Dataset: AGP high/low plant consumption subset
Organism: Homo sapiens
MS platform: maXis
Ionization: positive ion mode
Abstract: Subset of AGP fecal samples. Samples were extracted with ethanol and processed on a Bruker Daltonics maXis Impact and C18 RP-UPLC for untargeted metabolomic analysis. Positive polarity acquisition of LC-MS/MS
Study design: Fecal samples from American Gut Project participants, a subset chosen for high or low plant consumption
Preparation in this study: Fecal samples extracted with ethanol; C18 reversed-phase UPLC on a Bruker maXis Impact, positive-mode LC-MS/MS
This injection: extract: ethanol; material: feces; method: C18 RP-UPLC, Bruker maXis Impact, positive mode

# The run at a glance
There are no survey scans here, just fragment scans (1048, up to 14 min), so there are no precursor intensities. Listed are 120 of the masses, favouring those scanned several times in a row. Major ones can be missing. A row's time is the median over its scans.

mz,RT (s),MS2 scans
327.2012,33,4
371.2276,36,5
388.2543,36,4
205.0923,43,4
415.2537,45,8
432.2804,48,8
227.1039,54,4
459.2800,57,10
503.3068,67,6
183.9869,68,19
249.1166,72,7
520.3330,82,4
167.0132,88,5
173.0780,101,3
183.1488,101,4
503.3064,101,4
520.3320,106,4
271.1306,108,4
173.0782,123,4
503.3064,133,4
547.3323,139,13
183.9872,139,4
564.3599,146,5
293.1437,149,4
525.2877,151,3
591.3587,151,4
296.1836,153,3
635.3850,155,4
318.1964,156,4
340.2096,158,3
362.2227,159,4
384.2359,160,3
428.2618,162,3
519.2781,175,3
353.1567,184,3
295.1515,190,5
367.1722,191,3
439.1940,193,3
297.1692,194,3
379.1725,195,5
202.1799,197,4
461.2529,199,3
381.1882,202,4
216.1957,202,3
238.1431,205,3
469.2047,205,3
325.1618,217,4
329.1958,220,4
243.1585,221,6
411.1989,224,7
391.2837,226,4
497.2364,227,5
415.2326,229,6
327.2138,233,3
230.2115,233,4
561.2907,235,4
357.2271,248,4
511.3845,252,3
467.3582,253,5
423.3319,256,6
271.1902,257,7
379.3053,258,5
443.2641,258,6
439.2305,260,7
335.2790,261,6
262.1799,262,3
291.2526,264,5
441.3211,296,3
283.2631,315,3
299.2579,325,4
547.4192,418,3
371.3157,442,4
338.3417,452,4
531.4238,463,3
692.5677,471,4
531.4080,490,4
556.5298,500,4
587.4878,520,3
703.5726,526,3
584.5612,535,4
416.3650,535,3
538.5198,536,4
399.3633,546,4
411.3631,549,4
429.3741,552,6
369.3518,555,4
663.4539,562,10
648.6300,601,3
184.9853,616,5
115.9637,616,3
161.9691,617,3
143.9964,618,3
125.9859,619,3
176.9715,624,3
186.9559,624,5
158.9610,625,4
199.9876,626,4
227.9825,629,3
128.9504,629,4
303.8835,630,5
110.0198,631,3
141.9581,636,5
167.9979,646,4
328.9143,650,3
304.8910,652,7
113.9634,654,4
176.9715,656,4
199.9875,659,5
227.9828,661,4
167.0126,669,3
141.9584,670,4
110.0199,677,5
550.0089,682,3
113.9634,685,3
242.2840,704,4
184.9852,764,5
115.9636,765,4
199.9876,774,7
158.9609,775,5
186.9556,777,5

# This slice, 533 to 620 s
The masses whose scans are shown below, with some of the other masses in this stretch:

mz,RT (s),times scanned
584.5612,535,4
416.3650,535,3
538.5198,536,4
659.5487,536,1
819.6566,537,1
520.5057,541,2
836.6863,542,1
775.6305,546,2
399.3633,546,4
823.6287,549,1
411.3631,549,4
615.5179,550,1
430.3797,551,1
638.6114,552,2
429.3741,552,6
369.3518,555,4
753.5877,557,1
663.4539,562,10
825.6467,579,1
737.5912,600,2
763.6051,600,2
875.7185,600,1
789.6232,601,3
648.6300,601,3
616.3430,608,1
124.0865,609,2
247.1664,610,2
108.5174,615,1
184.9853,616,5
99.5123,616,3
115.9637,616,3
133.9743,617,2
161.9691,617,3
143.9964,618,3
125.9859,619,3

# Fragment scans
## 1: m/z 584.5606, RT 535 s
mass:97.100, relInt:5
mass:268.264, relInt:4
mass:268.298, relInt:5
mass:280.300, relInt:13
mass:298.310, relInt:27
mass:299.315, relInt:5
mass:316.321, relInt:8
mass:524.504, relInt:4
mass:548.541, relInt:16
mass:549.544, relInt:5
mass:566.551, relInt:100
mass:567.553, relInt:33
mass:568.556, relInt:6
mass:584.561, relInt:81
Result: Ion C36H74NO4+, likely [M+H]+ of C36H73NO4; structure open. Confidence 0.99. Likely class: Sphingolipids.
Peak formulas, by exact mass:
- m/z 97.100 C7H13+
- m/z 268.298 C18H38N+
- m/z 280.300 C19H38N+
- m/z 298.310 C19H40NO+
- m/z 316.321 C19H42NO2+
- m/z 548.541 C36H70NO2+ (loss of 2 H2O)
- m/z 566.551 C36H72NO3+ (loss of H2O)
- m/z 584.561 C36H74NO4+ (precursor)

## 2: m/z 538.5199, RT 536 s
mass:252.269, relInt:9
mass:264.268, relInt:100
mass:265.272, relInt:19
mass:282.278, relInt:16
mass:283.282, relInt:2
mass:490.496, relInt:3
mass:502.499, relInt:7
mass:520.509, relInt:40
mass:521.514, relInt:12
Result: Fragments are those of a ceramide. Mass fits Cer 18:1;O2/16:0, C34H67NO3, as [M+H]+.
Peak formulas, by exact mass:
- m/z 252.269 C17H34N+
- m/z 264.268 C18H34N+
- m/z 282.278 C18H36NO+
- m/z 502.499 C34H64NO+ (loss of 2 H2O)
- m/z 520.509 C34H66NO2+ (loss of H2O)

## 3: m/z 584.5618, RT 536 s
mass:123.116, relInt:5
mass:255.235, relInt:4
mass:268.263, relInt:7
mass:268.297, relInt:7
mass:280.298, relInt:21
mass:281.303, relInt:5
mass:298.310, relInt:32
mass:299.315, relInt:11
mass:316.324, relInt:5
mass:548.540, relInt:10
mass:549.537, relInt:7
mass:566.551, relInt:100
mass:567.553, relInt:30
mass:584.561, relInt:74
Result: Ion C36H74NO4+, likely [M+H]+ of C36H73NO4; structure open. Confidence 0.98. Likely class: Sphingolipids.
Peak formulas, by exact mass:
- m/z 123.116 C9H15+
- m/z 268.263 C17H34NO+
- m/z 280.298 C19H38N+
- m/z 298.310 C19H40NO+
- m/z 548.540 C36H70NO2+ (loss of 2 H2O)
- m/z 566.551 C36H72NO3+ (loss of H2O)
- m/z 584.561 C36H74NO4+ (precursor)

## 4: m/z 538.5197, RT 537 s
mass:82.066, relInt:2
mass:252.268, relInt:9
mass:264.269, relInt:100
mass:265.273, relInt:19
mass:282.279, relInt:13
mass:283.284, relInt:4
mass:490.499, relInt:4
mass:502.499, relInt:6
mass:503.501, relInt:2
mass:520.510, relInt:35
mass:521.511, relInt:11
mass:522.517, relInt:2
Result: ceramide; Cer 18:1;O2/16:0; C34H67NO3; [M+H]+.
Peak formulas, by exact mass:
- m/z 252.268 C17H34N+
- m/z 264.269 C18H34N+
- m/z 282.279 C18H36NO+
- m/z 502.499 C34H64NO+ (loss of 2 H2O)

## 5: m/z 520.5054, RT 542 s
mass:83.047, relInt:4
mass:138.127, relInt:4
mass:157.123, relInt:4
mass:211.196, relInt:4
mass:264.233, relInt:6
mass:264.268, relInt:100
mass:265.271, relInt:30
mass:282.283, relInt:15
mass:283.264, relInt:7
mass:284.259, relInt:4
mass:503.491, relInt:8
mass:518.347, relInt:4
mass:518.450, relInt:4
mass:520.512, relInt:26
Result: Cer 18:1;O2/16:0, C34H67NO3, [M+H-H2O]+; ceramide by its class-specific fragments. Double-bond positions are not determined.
Peak formulas, by exact mass:
- m/z 264.233 C17H30NO+
- m/z 264.268 C18H34N+
- m/z 520.512 C34H66NO2+ (precursor)

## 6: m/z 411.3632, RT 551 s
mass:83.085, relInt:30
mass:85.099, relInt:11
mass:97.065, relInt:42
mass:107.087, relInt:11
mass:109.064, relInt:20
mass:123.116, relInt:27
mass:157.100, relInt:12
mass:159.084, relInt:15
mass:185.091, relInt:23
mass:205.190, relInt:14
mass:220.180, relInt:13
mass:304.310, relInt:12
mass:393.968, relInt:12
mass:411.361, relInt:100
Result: Tentative composition C29H47O+. A better scan would help confirm this.

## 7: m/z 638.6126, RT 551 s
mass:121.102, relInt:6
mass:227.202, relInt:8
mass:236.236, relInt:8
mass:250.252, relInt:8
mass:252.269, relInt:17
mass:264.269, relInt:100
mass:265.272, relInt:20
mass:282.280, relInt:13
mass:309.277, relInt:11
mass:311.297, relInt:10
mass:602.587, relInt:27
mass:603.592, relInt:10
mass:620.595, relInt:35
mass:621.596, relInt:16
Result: Ion C40H80NO4+, likely [M+H]+ of C40H79NO4; structure open. Confidence 0.95.
Peak formulas, by exact mass:
- m/z 236.236 C16H30N+
- m/z 250.252 C17H32N+
- m/z 252.269 C17H34N+
- m/z 264.269 C18H34N+
- m/z 309.277 C20H37O2+
- m/z 602.587 C40H76NO2+ (loss of 2 H2O)
- m/z 620.595 C40H78NO3+ (loss of H2O)

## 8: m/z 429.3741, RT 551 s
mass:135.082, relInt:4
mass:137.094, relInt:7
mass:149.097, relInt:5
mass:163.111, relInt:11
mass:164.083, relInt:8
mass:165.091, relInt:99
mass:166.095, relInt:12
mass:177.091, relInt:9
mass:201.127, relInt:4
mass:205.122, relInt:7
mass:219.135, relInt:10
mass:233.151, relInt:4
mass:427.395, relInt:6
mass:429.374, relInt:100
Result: Formula candidates: C29H49O2+ 0.88. Under C29H49O2+: peaks explained: 205.122 C13H17O2+, 201.127 C14H17O+, 177.091 C11H13O2+, 165.091 C10H13O2+, 163.111 C11H15O+, 149.097 C10H13O+.

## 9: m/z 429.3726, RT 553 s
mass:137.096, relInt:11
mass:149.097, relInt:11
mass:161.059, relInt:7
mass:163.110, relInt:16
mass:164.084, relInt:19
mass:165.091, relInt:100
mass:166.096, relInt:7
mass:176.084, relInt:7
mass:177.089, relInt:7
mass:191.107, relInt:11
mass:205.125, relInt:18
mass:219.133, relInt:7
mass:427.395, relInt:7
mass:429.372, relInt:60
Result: Composition C29H49O2+; not identified further. Confidence 0.99.
Peak formulas, by exact mass:
- m/z 137.096 C9H13O+
- m/z 161.059 C10H9O2+
- m/z 165.091 C10H13O2+
- m/z 191.107 C12H15O2+
- m/z 429.372 C29H49O2+ (precursor)

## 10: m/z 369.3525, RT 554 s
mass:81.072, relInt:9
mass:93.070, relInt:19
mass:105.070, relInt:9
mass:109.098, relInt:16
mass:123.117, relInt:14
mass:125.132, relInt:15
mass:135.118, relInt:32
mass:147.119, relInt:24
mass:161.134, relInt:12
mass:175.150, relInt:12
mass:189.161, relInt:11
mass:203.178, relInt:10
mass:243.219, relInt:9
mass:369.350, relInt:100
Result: Tentative composition C27H45+.

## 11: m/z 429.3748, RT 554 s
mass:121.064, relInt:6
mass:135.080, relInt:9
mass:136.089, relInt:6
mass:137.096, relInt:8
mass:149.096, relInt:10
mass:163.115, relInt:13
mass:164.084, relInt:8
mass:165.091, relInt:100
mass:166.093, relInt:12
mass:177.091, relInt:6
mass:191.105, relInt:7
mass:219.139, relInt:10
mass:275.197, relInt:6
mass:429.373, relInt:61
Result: Composition C29H49O2+; not identified further. A better scan would help confirm this. Confidence 0.97.
Peak formulas, by exact mass:
- m/z 121.064 C8H9O+
- m/z 135.080 C9H11O+
- m/z 137.096 C9H13O+
- m/z 149.096 C10H13O+
- m/z 165.091 C10H13O2+
- m/z 177.091 C11H13O2+
- m/z 191.105 C12H15O2+
- m/z 429.373 C29H49O2+ (precursor)

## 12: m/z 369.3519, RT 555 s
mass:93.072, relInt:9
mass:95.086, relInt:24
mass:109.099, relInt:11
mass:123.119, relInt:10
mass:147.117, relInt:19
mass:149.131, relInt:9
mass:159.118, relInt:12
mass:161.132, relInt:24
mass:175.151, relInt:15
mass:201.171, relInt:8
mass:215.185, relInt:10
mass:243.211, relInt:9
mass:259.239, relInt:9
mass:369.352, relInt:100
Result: Composition C27H45+; not identified further.

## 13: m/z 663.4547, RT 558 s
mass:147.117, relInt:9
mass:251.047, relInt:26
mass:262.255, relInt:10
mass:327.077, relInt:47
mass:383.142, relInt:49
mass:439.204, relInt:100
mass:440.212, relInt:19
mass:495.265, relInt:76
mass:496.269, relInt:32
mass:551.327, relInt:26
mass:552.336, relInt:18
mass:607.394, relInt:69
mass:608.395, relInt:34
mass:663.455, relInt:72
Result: [M+H]+ of C42H63O4P, probably Tris(2,4-di-tert-butylphenyl)phosphate, CC(C)(C)c1ccc(OP(=O)(Oc2ccc(C(C)(C)C)cc2C(C)(C)C)Oc2ccc(C(C)(C)C)cc2C(C)(C)C)c(C(C)(C)C)c1. Confidence 0.80. Likely class: Organic phosphoric acids and derivatives.
Chance of each structure for C42H63O4P [M+H]+:
- Tris(2,4-di-tert-butylphenyl)phosphate, CC(C)(C)c1ccc(OP(=O)(Oc2ccc(C(C)(C)C)cc2C(C)(C)C)Oc2ccc(C(C)(C)C)cc2C(C)(C)C)c(C(C)(C)C)c1 (0.80)
- none of these (0.20)
Peak formulas, by exact mass:
- m/z 147.117 C11H15+
- m/z 327.077 C18H16O4P+
- m/z 439.204 C26H32O4P+
- m/z 440.212 C26H33O4P+•
- m/z 495.265 C30H40O4P+ (loss of C12H24)
- m/z 551.327 C34H48O4P+ (loss of C8H16)
- m/z 552.336 C34H49O4P+•
- m/z 663.455 C42H64O4P+ (precursor)

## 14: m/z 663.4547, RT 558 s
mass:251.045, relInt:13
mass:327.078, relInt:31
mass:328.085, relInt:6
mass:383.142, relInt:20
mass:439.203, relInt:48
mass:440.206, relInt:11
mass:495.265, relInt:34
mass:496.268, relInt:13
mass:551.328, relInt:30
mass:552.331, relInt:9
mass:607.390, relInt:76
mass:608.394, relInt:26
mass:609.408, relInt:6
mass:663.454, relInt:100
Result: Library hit: Tris(2,4-di-tert-butylphenyl)phosphate; C42H63O4P; [M+H]+; CC(C)(C)c1ccc(OP(=O)(Oc2ccc(C(C)(C)C)cc2C(C)(C)C)Oc2ccc(C(C)(C)C)cc2C(C)(C)C)c(C(C)(C)C)c1. (Organic acids and derivatives / Organic phosphoric acids and derivatives).
Peak formulas, by exact mass:
- m/z 327.078 C18H16O4P+
- m/z 439.203 C26H32O4P+
- m/z 495.265 C30H40O4P+ (loss of C12H24)
- m/z 551.328 C34H48O4P+ (loss of C8H16)
- m/z 607.390 C38H56O4P+ (loss of C4H8)
- m/z 663.454 C42H64O4P+ (precursor)

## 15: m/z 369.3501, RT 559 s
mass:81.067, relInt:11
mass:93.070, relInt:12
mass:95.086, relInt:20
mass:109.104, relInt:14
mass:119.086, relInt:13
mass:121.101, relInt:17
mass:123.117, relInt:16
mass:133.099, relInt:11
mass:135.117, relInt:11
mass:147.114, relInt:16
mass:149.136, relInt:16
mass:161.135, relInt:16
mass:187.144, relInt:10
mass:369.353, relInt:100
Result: By mass alone: 123.117 C9H15+, 121.101 C9H13+, 119.086 C9H11+, 95.086 C7H11+, 93.070 C7H9+.

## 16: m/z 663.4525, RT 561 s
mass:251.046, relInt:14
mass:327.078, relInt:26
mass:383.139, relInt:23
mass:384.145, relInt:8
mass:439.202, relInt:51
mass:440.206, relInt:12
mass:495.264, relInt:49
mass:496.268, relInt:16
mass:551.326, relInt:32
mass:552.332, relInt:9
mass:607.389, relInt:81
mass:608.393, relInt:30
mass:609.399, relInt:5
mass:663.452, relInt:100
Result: Tris(2,4-di-tert-butylphenyl)phosphate, C42H63O4P, [M+H]+, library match (level 2). SMILES CC(C)(C)c1ccc(OP(=O)(Oc2ccc(C(C)(C)C)cc2C(C)(C)C)Oc2ccc(C(C)(C)C)cc2C(C)(C)C)c(C(C)(C)C)c1. Compound class: Organic phosphoric acids and derivatives.
Peak formulas, by exact mass:
- m/z 383.139 C22H24O4P+
- m/z 439.202 C26H32O4P+
- m/z 495.264 C30H40O4P+ (loss of C12H24)
- m/z 551.326 C34H48O4P+ (loss of C8H16)
- m/z 552.332 C34H49O4P+•
- m/z 607.389 C38H56O4P+ (loss of C4H8)
- m/z 663.452 C42H64O4P+ (precursor)

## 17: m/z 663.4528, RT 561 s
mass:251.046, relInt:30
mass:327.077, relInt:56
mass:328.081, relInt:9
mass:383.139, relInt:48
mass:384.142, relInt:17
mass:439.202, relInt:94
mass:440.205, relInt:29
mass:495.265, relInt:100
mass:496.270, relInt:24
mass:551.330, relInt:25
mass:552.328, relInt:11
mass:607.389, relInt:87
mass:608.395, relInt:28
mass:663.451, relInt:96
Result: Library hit: Tris(2,4-di-tert-butylphenyl)phosphate; C42H63O4P; [M+H]+; CC(C)(C)c1ccc(OP(=O)(Oc2ccc(C(C)(C)C)cc2C(C)(C)C)Oc2ccc(C(C)(C)C)cc2C(C)(C)C)c(C(C)(C)C)c1. Compound class: Organic acids and derivatives / Organic phosphoric acids and derivatives.
Peak formulas, by exact mass:
- m/z 327.077 C18H16O4P+
- m/z 383.139 C22H24O4P+
- m/z 439.202 C26H32O4P+
- m/z 495.265 C30H40O4P+ (loss of C12H24)
- m/z 607.389 C38H56O4P+ (loss of C4H8)
- m/z 608.395 C38H57O4P+•
- m/z 663.451 C42H64O4P+ (precursor)

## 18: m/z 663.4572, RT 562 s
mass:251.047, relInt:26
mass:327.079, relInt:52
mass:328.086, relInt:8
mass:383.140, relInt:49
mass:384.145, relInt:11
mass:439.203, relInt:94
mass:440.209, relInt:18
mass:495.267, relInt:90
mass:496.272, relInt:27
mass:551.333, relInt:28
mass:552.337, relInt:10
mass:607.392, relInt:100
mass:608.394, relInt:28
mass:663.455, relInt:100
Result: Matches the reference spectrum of Tris(2,4-di-tert-butylphenyl)phosphate. Formula C42H63O4P, ion [M+H]+, structure CC(C)(C)c1ccc(OP(=O)(Oc2ccc(C(C)(C)C)cc2C(C)(C)C)Oc2ccc(C(C)(C)C)cc2C(C)(C)C)c(C(C)(C)C)c1. Compound class: Organic acids and derivatives / Organic phosphoric acids and derivatives.
Peak formulas, by exact mass:
- m/z 383.140 C22H24O4P+
- m/z 439.203 C26H32O4P+
- m/z 495.267 C30H40O4P+ (loss of C12H24)
- m/z 607.392 C38H56O4P+ (loss of C4H8)
- m/z 663.455 C42H64O4P+ (precursor)

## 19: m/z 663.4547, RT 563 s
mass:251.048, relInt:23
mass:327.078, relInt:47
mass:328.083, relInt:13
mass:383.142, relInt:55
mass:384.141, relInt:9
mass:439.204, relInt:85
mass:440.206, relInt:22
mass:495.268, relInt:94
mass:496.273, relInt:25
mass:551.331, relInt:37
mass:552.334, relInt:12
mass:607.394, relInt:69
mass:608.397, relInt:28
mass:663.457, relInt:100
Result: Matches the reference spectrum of Tris(2,4-di-tert-butylphenyl)phosphate. Formula C42H63O4P, ion [M+H]+, structure CC(C)(C)c1ccc(OP(=O)(Oc2ccc(C(C)(C)C)cc2C(C)(C)C)Oc2ccc(C(C)(C)C)cc2C(C)(C)C)c(C(C)(C)C)c1. Stereochemistry is not determined. (Organic phosphoric acids and derivatives).
Peak formulas, by exact mass:
- m/z 383.142 C22H24O4P+
- m/z 439.204 C26H32O4P+
- m/z 663.457 C42H64O4P+ (precursor)

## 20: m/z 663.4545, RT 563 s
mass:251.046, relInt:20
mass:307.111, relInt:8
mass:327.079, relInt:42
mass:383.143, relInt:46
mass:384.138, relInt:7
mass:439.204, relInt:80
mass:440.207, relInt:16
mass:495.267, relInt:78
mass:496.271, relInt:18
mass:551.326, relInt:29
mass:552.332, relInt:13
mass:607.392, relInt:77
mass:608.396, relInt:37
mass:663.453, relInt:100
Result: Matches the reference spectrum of Tris(2,4-di-tert-butylphenyl)phosphate. Formula C42H63O4P, ion [M+H]+, structure C(C)(C)(C)c1cc(C(C)(C)C)ccc1OP(=O)(Oc1ccc(C(C)(C)C)cc1C(C)(C)C)Oc1ccc(C(C)(C)C)cc1C(C)(C)C. Belongs to Organic acids and derivatives > Organic phosphoric acids and derivatives.
Peak formulas, by exact mass:
- m/z 439.204 C26H32O4P+
- m/z 495.267 C30H40O4P+ (loss of C12H24)
- m/z 551.326 C34H48O4P+ (loss of C8H16)
- m/z 607.392 C38H56O4P+ (loss of C4H8)
- m/z 663.453 C42H64O4P+ (precursor)

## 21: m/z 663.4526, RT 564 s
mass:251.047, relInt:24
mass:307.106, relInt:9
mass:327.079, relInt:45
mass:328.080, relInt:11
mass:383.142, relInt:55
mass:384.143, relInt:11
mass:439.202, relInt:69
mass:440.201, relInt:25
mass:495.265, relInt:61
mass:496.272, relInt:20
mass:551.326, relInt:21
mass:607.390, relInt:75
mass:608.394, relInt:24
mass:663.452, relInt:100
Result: Formula C42H63O4P, ion [M+H]+. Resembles Tris(2,4-di-tert-butylphenyl)phosphate (c1cc(OP(=O)(Oc2ccc(C(C)(C)C)cc2C(C)(C)C)Oc2ccc(C(C)(C)C)cc2C(C)(C)C)c(C(C)(C)C)cc1C(C)(C)C) but not peak for peak; possibly an isomer. (Organic phosphoric acids and derivatives).
Peak formulas, by exact mass:
- m/z 383.142 C22H24O4P+
- m/z 439.202 C26H32O4P+
- m/z 495.265 C30H40O4P+ (loss of C12H24)
- m/z 496.272 C30H41O4P+•
- m/z 551.326 C34H48O4P+ (loss of C8H16)
- m/z 607.390 C38H56O4P+ (loss of C4H8)
- m/z 663.452 C42H64O4P+ (precursor)

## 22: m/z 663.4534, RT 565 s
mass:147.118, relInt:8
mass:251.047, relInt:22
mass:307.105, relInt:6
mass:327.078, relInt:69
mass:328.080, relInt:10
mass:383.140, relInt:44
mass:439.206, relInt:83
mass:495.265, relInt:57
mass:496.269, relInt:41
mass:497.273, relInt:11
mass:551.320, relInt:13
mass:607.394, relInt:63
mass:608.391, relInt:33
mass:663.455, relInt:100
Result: Tentative composition C42H64O4P+. A better scan would help confirm this.

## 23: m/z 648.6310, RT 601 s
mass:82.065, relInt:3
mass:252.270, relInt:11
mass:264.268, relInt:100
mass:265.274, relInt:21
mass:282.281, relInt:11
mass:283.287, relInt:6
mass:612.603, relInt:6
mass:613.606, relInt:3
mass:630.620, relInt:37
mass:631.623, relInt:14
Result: Level 3: Cer 18:1;O2/24:1 | C42H81NO3 | [M+H]+. Double-bond positions are not determined.
Peak formulas, by exact mass:
- m/z 264.268 C18H34N+
- m/z 612.603 C42H78NO+ (loss of 2 H2O)
- m/z 630.620 C42H80NO2+ (loss of H2O)

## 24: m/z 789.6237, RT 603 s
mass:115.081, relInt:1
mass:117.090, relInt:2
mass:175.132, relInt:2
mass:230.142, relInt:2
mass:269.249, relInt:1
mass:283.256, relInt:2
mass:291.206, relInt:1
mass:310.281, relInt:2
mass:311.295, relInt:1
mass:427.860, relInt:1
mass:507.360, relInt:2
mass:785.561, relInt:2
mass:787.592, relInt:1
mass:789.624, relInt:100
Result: Tentative composition C48H85O8+.

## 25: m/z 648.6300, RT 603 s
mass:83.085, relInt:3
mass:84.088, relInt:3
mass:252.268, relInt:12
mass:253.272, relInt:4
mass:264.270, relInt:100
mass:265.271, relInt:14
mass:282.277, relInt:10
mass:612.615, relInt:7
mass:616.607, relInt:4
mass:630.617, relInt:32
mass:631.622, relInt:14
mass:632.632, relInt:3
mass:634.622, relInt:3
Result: [M+H]+ of Cer 18:1;O2/24:1, C42H81NO3 (rule-based lipid annotation).
Peak formulas, by exact mass:
- m/z 252.268 C17H34N+
- m/z 630.617 C42H80NO2+ (loss of H2O)

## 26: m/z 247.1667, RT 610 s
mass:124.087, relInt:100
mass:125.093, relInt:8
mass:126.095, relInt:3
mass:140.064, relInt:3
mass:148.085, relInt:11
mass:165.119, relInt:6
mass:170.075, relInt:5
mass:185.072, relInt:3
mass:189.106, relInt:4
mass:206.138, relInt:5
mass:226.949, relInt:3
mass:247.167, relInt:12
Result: Tentative composition C12H19N6+. A better scan would help confirm this. Confidence 0.81.
Peak formulas, by exact mass:
- m/z 124.087 C6H10N3+ (loss of C6H9N3)
- m/z 247.167 C12H19N6+ (precursor)

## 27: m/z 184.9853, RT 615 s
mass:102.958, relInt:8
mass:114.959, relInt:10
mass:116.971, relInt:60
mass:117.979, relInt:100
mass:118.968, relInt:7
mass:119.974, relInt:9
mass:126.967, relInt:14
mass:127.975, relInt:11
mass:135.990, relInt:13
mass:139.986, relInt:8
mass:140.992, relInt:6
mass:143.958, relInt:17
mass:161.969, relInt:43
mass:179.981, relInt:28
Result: Likely inorganic or metal-containing ion. Confidence 0.80.

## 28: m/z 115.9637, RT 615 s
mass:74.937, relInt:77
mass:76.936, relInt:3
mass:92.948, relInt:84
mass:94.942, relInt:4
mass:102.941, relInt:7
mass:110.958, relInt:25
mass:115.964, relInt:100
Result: Likely inorganic or metal-containing ion. Confidence 0.80.

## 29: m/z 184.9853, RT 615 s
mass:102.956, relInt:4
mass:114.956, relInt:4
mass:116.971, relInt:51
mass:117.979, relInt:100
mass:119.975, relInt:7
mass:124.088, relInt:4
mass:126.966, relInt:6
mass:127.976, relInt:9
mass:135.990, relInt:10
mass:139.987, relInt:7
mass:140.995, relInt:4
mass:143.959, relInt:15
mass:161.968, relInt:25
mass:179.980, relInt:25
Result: Likely inorganic or metal-containing ion. Confidence 0.80.

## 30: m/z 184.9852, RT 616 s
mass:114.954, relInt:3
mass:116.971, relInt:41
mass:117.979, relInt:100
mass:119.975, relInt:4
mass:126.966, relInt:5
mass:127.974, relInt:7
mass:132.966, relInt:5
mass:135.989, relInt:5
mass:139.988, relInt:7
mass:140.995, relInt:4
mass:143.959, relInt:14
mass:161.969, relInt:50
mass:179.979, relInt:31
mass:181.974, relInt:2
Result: Likely inorganic or metal-containing ion. Confidence 0.80.

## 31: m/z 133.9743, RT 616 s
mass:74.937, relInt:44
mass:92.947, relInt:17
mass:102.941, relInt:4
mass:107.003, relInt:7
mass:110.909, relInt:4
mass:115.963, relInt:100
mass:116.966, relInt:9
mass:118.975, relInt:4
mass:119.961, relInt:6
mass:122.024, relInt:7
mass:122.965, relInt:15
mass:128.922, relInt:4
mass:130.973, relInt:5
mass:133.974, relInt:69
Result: Likely inorganic or metal-containing ion. Confidence 0.80.

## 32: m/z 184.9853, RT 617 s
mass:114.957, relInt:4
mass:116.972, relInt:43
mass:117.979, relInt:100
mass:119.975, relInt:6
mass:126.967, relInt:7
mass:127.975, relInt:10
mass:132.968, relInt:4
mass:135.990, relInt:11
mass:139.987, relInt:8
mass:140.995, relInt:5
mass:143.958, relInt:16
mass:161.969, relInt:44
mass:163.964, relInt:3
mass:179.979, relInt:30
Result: Likely inorganic or metal-containing ion. Confidence 0.80.

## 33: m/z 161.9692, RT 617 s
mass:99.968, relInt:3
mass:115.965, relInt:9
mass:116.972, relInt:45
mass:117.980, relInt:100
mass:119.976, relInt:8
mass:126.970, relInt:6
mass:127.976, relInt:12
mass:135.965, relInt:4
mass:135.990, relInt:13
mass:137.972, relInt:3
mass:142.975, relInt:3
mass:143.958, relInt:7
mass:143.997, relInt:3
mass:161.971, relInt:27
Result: Likely inorganic or metal-containing ion. Confidence 0.80.

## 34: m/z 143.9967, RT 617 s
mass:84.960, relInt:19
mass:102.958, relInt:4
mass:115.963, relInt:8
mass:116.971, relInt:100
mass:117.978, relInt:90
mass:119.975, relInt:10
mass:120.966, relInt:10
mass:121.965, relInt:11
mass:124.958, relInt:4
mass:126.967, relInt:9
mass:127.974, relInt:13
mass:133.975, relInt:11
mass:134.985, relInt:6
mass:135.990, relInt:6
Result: Likely inorganic or metal-containing ion. Confidence 0.80.

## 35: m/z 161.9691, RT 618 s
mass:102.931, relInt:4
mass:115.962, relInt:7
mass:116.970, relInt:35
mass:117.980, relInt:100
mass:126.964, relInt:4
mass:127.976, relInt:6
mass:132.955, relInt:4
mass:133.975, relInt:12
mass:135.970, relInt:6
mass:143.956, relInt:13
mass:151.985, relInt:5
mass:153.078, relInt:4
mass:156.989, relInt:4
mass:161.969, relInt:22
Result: Likely inorganic or metal-containing ion. Confidence 0.80.

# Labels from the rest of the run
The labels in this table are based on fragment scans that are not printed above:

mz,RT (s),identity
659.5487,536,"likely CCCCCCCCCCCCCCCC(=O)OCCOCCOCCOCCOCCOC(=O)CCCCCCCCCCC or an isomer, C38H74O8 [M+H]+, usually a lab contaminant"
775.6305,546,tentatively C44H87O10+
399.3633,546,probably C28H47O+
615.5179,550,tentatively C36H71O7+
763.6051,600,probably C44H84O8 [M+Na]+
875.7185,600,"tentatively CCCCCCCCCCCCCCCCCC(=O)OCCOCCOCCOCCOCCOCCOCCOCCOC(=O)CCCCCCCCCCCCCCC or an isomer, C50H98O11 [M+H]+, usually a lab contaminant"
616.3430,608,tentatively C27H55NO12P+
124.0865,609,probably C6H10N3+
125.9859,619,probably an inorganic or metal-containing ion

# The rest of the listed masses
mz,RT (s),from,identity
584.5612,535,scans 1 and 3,probably C36H73NO4 [M+H]+
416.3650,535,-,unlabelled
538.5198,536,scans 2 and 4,"Cer 18:1;O2/16:0, C34H67NO3 [M+H]+"
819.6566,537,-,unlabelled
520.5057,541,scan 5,"Cer 18:1;O2/16:0, C34H67NO3 [M+H-H2O]+"
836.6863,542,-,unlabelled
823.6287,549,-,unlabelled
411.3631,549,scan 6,tentatively C29H47O+
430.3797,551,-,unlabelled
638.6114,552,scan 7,probably C40H79NO4 [M+H]+
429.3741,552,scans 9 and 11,C29H49O2+
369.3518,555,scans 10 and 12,tentatively C27H45+
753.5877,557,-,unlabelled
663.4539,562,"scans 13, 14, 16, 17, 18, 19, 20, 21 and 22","likely Tris(2,4-di-tert-butylphenyl)phosphate, C42H63O4P [M+H]+, usually a lab contaminant"
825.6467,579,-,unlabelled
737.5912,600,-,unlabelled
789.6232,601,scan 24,tentatively C48H85O8+
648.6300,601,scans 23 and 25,"Cer 18:1;O2/24:1, C42H81NO3 [M+H]+"
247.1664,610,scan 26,tentatively C12H19N6+
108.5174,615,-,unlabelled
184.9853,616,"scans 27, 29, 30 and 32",probably an inorganic or metal-containing ion
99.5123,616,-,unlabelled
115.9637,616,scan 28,probably an inorganic or metal-containing ion
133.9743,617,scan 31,probably an inorganic or metal-containing ion
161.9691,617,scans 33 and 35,probably an inorganic or metal-containing ion
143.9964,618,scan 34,probably an inorganic or metal-containing ion